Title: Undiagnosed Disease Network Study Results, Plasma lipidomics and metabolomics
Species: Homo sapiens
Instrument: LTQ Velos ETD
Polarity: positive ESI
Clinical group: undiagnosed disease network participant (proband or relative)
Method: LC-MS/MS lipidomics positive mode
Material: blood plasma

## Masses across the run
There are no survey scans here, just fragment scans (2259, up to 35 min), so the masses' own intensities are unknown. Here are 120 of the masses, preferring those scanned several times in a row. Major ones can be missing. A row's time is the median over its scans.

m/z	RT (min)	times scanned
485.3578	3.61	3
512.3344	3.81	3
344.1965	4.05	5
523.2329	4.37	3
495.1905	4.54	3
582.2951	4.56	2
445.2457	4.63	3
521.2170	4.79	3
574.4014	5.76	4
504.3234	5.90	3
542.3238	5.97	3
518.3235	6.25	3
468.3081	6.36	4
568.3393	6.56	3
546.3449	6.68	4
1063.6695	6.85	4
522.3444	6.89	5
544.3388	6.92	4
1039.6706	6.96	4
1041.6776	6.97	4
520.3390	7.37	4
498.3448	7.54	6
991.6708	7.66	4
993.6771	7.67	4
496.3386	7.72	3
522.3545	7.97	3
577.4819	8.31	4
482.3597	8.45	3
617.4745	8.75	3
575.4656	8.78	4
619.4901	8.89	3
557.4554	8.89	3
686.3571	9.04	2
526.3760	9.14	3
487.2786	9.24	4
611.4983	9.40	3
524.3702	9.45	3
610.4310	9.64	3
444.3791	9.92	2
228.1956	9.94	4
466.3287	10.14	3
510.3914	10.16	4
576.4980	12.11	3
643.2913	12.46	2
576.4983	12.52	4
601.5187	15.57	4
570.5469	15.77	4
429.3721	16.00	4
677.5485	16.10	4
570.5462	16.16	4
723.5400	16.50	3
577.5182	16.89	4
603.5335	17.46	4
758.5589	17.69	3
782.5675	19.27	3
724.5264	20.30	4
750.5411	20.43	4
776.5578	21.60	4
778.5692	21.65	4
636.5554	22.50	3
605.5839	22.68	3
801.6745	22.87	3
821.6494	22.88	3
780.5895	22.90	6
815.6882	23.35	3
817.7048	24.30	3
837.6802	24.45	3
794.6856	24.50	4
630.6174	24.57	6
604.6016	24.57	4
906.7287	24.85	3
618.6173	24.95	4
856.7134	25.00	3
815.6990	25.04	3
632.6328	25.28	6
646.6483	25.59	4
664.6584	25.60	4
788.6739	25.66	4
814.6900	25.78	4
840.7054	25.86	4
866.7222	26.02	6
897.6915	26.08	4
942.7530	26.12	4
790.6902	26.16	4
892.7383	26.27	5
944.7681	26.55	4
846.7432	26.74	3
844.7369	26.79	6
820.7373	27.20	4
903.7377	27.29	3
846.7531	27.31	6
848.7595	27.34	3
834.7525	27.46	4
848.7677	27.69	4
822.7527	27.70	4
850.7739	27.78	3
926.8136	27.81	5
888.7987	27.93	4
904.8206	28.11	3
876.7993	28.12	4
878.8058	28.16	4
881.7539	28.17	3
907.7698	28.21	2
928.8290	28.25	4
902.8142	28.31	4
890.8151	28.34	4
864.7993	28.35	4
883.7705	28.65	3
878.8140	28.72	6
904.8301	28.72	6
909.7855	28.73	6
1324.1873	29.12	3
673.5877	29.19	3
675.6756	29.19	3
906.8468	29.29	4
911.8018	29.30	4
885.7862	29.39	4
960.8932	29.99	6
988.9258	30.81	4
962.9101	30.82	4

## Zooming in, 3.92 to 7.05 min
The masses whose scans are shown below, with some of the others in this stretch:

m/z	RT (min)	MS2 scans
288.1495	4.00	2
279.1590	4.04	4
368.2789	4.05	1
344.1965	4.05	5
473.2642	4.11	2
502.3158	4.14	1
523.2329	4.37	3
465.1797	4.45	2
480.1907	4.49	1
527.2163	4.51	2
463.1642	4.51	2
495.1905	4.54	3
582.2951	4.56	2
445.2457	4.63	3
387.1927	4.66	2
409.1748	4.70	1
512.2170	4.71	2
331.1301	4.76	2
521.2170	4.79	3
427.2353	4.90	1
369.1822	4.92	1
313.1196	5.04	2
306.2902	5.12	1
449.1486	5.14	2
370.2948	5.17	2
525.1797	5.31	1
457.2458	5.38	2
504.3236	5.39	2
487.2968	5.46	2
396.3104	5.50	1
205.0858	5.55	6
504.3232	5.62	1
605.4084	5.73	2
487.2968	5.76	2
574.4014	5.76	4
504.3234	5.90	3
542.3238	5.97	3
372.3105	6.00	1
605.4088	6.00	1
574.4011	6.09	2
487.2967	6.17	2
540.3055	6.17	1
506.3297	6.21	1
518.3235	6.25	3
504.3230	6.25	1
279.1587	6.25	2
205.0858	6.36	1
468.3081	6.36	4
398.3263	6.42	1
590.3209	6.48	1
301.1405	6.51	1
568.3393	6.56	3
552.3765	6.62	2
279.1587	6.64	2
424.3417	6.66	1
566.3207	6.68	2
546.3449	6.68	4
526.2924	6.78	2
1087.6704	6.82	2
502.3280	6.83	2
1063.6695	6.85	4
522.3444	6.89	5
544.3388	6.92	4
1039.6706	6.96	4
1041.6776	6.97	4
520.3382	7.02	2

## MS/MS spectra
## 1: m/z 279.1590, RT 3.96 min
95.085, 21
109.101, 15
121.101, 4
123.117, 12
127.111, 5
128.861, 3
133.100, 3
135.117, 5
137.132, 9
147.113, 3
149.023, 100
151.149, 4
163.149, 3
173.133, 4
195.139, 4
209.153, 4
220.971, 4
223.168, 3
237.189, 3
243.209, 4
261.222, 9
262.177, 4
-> C16H23O4+; most likely C16H22O4 as [M+H]+. No structure assigned. (p = 0.92). Class: Benzene and substituted derivatives.
Assigned peaks:
95.085 C7H11+
109.101 C8H13+
121.101 C9H13+
123.117 C9H15+
127.111 C8H15O+
135.117 C10H15+
137.132 C10H17+
149.023 C8H5O3+
151.149 C11H19+
209.153 C13H21O2+

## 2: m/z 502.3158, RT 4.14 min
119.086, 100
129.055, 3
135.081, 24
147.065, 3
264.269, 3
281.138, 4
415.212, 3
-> The ion is best explained as C29H44NO6+.
Assigned peaks:
119.086 C9H11+
135.081 C9H11O+

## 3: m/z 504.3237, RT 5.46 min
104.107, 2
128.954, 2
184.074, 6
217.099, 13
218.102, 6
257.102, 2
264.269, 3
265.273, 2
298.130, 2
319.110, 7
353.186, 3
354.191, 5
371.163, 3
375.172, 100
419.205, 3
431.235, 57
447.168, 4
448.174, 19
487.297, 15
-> Tentative composition C29H47NO4P+. (p = 0.59).
Candidates for C29H43O4P [M+NH4]+, with the chance of each:
CC(C)(C)c1cc2c(c(C(C)(C)C)c1)OP(=O)(O)Oc1c(cc(C(C)(C)C)cc1C(C)(C)C)C2 (47%)
none of these (53%)
Assigned peaks:
184.074 C5H15NO4P+
217.099 C10H18O3P+
319.110 C17H20O4P+
375.172 C21H28O4P+
431.235 C25H36O4P+
487.297 C29H44O4P+

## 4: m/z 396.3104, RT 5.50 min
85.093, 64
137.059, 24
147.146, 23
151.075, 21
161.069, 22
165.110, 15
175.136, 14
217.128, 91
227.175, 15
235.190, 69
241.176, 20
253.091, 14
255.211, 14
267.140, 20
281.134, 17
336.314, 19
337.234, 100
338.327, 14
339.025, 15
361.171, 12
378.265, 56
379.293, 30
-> Tentative composition C23H42NO4+. Much of the strong signal is not assigned to this ion.

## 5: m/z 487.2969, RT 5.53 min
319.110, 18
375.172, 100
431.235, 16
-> Tentatively CC(C)(C)c1cc2c(c(C(C)(C)C)c1)OP(=O)(O)Oc1c(cc(C(C)(C)C)cc1C(C)(C)C)C2 (C29H43O4P, [M+H]+). (p = 0.52). Class: Organic phosphoric acids and derivatives.
Candidates for C29H43O4P [M+H]+, with the chance of each:
CC(C)(C)c1cc2c(c(C(C)(C)C)c1)OP(=O)(O)Oc1c(cc(C(C)(C)C)cc1C(C)(C)C)C2 (52%)
CC(C)(C)c1ccc2c(C(C)(C)C)c1Cc1c(C(C)(C)C)ccc(c1C(C)(C)C)OP(=O)(O)O2 (4%)
COP1(=O)Oc2c(cc(C(C)(C)C)cc2C(C)(C)C)-c2cc(C(C)(C)C)cc(C(C)(C)C)c2O1 (4%)
CC(C)(C)c1cc2c(c(C(C)(C)C)c1)Cc1c(cc(C(C)(C)C)cc1C(C)(C)C)OP(=O)(O)O2 (4%)
none of these (36%)
Assigned peaks:
319.110 C17H20O4P+
375.172 C21H28O4P+
431.235 C25H36O4P+

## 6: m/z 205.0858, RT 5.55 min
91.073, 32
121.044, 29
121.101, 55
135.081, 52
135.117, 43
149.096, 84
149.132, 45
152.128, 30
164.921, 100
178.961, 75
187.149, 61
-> Tentative composition C12H13O3+. A better scan would help confirm this.

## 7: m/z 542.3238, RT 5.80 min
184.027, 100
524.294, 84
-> The ion is C28H49NO7P+. A better scan would help confirm this.

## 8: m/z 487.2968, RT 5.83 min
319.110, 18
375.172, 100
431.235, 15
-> Tentatively CC(C)(C)c1cc2c(c(C(C)(C)C)c1)OP(=O)(O)Oc1c(cc(C(C)(C)C)cc1C(C)(C)C)C2 (C29H43O4P, [M+H]+). (p = 0.53). Class: Organic phosphoric acids and derivatives.
Candidates for C29H43O4P [M+H]+, with the chance of each:
CC(C)(C)c1cc2c(c(C(C)(C)C)c1)OP(=O)(O)Oc1c(cc(C(C)(C)C)cc1C(C)(C)C)C2 (53%)
CC(C)(C)c1ccc2c(C(C)(C)C)c1Cc1c(C(C)(C)C)ccc(c1C(C)(C)C)OP(=O)(O)O2 (4%)
COP1(=O)Oc2c(cc(C(C)(C)C)cc2C(C)(C)C)-c2cc(C(C)(C)C)cc(C(C)(C)C)c2O1 (4%)
CC(C)(C)c1cc2c(c(C(C)(C)C)c1)Cc1c(cc(C(C)(C)C)cc1C(C)(C)C)OP(=O)(O)O2 (4%)
none of these (35%)
Assigned peaks:
319.110 C17H20O4P+
375.172 C21H28O4P+
431.235 C25H36O4P+

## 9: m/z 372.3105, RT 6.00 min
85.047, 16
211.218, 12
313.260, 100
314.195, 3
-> The ion is C21H42NO4+. (p = 0.97) Class: Fatty Acyls. A better scan would help confirm this.

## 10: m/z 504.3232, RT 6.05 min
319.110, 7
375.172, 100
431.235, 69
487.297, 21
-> Tentative composition C29H47NO4P+. (p = 0.59).
Candidates for C29H43O4P [M+NH4]+, with the chance of each:
CC(C)(C)c1cc2c(c(C(C)(C)C)c1)OP(=O)(O)Oc1c(cc(C(C)(C)C)cc1C(C)(C)C)C2 (47%)
none of these (53%)
Assigned peaks:
319.110 C17H20O4P+
375.172 C21H28O4P+
431.235 C25H36O4P+
487.297 C29H44O4P+

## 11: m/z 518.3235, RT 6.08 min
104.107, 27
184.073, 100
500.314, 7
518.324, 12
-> [M+H]+ of LPC 18:3, C26H48NO7P (rule-based lipid annotation).
Assigned peaks:
104.107 C5H14NO+
184.073 C5H15NO4P+
500.314 C26H47NO6P+
518.324 precursor

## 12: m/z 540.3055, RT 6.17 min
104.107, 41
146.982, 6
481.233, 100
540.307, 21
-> Comes out with scan 11, and together they fit one molecule, C26H48NO7P, as [M+H]+ there and [M+Na]+ here. That would make the ion C26H48NNaO7P+.
Assigned peaks:
104.107 C5H14NO+
146.982 C2H5NaO4P+
481.233 C23H39NaO7P+
540.307 precursor

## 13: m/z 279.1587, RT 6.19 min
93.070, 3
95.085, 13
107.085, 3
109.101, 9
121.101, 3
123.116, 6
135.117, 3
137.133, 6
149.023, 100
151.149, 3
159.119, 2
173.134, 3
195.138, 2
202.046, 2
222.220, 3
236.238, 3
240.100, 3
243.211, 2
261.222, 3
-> C16H23O4+; most likely C16H22O4 as [M+H]+. No structure assigned. (p = 0.95). Class: Benzene and substituted derivatives.
Assigned peaks:
95.085 C7H11+
109.101 C8H13+
123.116 C9H15+
137.133 C10H17+
149.023 C8H5O3+

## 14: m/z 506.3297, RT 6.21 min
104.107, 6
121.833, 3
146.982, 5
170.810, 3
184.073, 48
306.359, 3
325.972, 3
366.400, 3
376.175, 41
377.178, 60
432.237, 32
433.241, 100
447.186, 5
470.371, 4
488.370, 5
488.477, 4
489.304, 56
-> Losses from the precursor: NH3 to 489.304. Fragments with one fitting formula: 104.107 C5H14NO+. Tentative formulas, best first: C29H48NO4S+ 0.25; C23H49NNaO9+ 0.10.

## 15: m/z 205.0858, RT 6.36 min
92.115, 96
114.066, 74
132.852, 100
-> Tentative composition C12H13O3+. A better scan would help confirm this.

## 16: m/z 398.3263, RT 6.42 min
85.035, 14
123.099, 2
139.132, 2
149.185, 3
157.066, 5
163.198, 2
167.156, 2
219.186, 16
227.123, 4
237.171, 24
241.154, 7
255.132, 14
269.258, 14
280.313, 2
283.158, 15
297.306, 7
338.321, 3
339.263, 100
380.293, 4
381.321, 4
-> Tentative composition C23H44NO4+. A better scan would help confirm this. Much of the strong signal is not assigned to this ion.

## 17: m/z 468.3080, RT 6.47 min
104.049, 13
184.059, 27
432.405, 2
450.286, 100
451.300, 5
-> Tentative composition C22H47NO7P+. A better scan would help confirm this. Much of the strong signal is not assigned to this ion.

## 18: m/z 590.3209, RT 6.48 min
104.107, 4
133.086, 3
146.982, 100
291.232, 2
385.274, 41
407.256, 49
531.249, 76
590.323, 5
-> Likely the lipid LPC 22:6 (C30H50NO7P, [M+Na]+). (p = 0.76).
Assigned peaks:
146.982 C2H5NaO4P+
385.274 C25H37O3+
531.249 C27H41NaO7P+
590.323 precursor

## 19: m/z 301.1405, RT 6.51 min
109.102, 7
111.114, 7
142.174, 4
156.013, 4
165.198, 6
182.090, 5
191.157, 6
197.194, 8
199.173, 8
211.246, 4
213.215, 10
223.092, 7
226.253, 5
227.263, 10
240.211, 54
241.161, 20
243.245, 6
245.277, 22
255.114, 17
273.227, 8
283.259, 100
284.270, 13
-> The ion is C16H22NaO4+. This ion alone may not settle the call. Much of the strong signal is not assigned to this ion.

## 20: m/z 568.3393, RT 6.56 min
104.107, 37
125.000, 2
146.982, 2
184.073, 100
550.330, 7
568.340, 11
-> Likely the lipid LPC 22:6 (C30H50NO7P, [M+H]+). (p = 0.84).
Assigned peaks:
104.107 C5H14NO+
184.073 C5H15NO4P+
550.330 C30H49NO6P+
568.340 precursor

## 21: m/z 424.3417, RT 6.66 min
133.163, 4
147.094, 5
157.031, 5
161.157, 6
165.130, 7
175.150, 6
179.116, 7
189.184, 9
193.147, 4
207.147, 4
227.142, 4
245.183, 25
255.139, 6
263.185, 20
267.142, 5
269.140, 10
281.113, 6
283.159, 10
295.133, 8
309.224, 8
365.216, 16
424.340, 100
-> Tentative composition C25H46NO4+. A better scan would help confirm this.

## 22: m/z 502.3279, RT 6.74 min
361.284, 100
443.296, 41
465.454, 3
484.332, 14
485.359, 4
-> Tentative composition C26H49NO6P+. A better scan would help confirm this.

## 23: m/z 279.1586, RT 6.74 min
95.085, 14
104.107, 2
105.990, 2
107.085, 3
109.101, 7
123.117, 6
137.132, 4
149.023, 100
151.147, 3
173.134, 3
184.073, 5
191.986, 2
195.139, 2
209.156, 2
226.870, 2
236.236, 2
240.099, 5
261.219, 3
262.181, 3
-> C16H23O4+; most likely C16H22O4 as [M+H]+. No structure assigned. (p = 0.95). Class: Benzene and substituted derivatives.
Assigned peaks:
95.085 C7H11+
109.101 C8H13+
123.117 C9H15+
137.132 C10H17+
149.023 C8H5O3+

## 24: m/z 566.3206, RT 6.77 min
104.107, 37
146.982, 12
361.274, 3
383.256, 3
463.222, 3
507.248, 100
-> Likely the lipid LPC 20:4 (C28H50NO7P, [M+Na]+). (p = 0.89).
Assigned peaks:
104.107 C5H14NO+
146.982 C2H5NaO4P+
507.248 C25H41NaO7P+

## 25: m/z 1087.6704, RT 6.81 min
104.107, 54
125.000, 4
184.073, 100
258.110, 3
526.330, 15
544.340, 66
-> Tentative composition C56H101N2O14P2+. (p = 0.59).
Assigned peaks:
104.107 C5H14NO+
184.073 C5H15NO4P+

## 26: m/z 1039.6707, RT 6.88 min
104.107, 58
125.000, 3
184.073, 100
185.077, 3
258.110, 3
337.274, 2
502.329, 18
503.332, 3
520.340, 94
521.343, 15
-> Tentative composition C52H101N2O14P2+. (p = 0.84). Class: Glycerophospholipids.
Assigned peaks:
104.107 C5H14NO+
184.073 C5H15NO4P+

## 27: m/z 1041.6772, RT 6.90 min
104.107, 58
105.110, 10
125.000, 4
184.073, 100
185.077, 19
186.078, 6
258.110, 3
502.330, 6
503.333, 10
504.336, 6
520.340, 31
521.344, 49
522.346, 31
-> Tentative composition C52H101N2O14P2+. What was isolated is the M+2 isotope of that ion. (p = 0.76)

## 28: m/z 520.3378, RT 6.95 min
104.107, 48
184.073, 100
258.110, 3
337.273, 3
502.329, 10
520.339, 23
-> Level 3: LPC 18:2 | C26H50NO7P | [M+H]+. Double-bond position and branching are not determined.
Assigned peaks:
104.107 C5H14NO+
184.073 C5H15NO4P+
502.329 C26H49NO6P+
520.339 precursor

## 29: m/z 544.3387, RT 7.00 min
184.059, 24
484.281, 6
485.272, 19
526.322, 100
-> Tentative composition C28H51NO7P+.

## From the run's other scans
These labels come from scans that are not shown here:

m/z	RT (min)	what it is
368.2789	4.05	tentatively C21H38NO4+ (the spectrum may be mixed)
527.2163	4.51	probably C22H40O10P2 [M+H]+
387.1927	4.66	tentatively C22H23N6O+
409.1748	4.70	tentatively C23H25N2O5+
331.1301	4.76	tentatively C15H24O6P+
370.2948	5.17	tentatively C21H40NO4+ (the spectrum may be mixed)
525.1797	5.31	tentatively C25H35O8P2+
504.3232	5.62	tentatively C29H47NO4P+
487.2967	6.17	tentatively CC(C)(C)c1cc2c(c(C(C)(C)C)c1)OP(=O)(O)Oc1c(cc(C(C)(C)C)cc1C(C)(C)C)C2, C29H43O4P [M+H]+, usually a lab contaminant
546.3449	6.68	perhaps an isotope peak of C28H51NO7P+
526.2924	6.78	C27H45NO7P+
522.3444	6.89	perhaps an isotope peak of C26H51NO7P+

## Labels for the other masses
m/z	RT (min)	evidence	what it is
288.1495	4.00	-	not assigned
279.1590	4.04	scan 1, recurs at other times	probably C16H22O4 [M+H]+ (perhaps background, or a peak's tail)
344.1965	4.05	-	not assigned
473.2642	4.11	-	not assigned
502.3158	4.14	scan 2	C29H44NO6+
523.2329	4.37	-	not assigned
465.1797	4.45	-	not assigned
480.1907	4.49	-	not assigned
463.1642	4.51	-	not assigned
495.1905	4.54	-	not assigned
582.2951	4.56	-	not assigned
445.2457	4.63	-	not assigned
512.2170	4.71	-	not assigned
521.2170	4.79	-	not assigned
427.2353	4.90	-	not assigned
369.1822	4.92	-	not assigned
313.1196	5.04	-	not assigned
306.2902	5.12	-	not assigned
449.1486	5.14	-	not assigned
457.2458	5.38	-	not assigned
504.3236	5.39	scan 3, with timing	probably [M+NH4]+ of the molecule that gives 487.2968 (C29H43O4P), usually a lab contaminant
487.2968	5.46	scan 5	tentatively CC(C)(C)c1cc2c(c(C(C)(C)C)c1)OP(=O)(O)Oc1c(cc(C(C)(C)C)cc1C(C)(C)C)C2, C29H43O4P [M+H]+, usually a lab contaminant
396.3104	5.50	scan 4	tentatively C23H42NO4+ (the spectrum may be mixed)
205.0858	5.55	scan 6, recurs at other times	tentatively C12H13O3+ (perhaps background, or a peak's tail)
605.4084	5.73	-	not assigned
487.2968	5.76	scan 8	tentatively CC(C)(C)c1cc2c(c(C(C)(C)C)c1)OP(=O)(O)Oc1c(cc(C(C)(C)C)cc1C(C)(C)C)C2, C29H43O4P [M+H]+, usually a lab contaminant
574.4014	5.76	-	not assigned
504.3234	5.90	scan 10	tentatively C29H47NO4P+
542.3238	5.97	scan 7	probably C28H49NO7P+
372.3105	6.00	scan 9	probably C21H42NO4+
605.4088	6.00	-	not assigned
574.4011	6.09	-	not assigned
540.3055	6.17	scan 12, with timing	probably [M+Na]+ of the molecule that gives 518.3235 (LPC 18:3)
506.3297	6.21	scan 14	not assigned
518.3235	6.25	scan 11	LPC 18:3, C26H48NO7P [M+H]+
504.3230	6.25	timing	probably [M+NH4]+ of the molecule that gives 487.2967 (C29H43O4P), usually a lab contaminant
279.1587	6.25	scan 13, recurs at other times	probably C16H22O4 [M+H]+ (perhaps background, or a peak's tail)
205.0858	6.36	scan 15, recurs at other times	tentatively C12H13O3+ (perhaps background, or a peak's tail)
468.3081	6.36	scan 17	tentatively C22H47NO7P+ (the spectrum may be mixed)
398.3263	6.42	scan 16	tentatively C23H44NO4+ (the spectrum may be mixed)
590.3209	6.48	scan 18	likely LPC 22:6, C30H50NO7P [M+Na]+
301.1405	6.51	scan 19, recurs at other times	probably C16H22NaO4+ (the spectrum may be mixed) (perhaps background, or a peak's tail)
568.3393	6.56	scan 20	likely LPC 22:6, C30H50NO7P [M+H]+
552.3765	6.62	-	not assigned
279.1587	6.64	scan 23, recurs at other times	probably C16H22O4 [M+H]+ (perhaps background, or a peak's tail)
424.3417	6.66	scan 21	tentatively C25H46NO4+
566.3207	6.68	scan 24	likely LPC 20:4, C28H50NO7P [M+Na]+
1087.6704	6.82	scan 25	tentatively C56H101N2O14P2+
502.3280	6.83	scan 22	tentatively C26H49NO6P+
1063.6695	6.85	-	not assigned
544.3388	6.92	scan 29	tentatively C28H51NO7P+
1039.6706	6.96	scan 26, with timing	probably [2M+H]+ of the molecule that gives 520.3382 (LPC 18:2)
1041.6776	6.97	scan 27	perhaps an isotope peak of C52H101N2O14P2+
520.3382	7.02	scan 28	LPC 18:2, C26H50NO7P [M+H]+

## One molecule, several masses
- At 5.46 min, 2 masses probably come from one molecule, tentatively CC(C)(C)c1cc2c(c(C(C)(C)C)c1)OP(=O)(O)Oc1c(cc(C(C)(C)C)cc1C(C)(C)C)C2 (C29H43O4P), usually a lab contaminant: 487.2968 [M+H]+ and 504.3236 [M+NH4]+.
- At 6.17 min, 2 masses probably come from one molecule, tentatively CC(C)(C)c1cc2c(c(C(C)(C)C)c1)OP(=O)(O)Oc1c(cc(C(C)(C)C)cc1C(C)(C)C)C2 (C29H43O4P), usually a lab contaminant: 487.2967 [M+H]+ and 504.3230 [M+NH4]+.
- At 6.25 min, 2 masses probably come from one molecule, LPC 18:3 (C26H48NO7P): 518.3235 [M+H]+ and 540.3055 [M+Na]+.
- At 7.02 min, 2 masses probably come from one molecule, LPC 18:2 (C26H50NO7P): 520.3382 [M+H]+ and 1039.6706 [2M+H]+.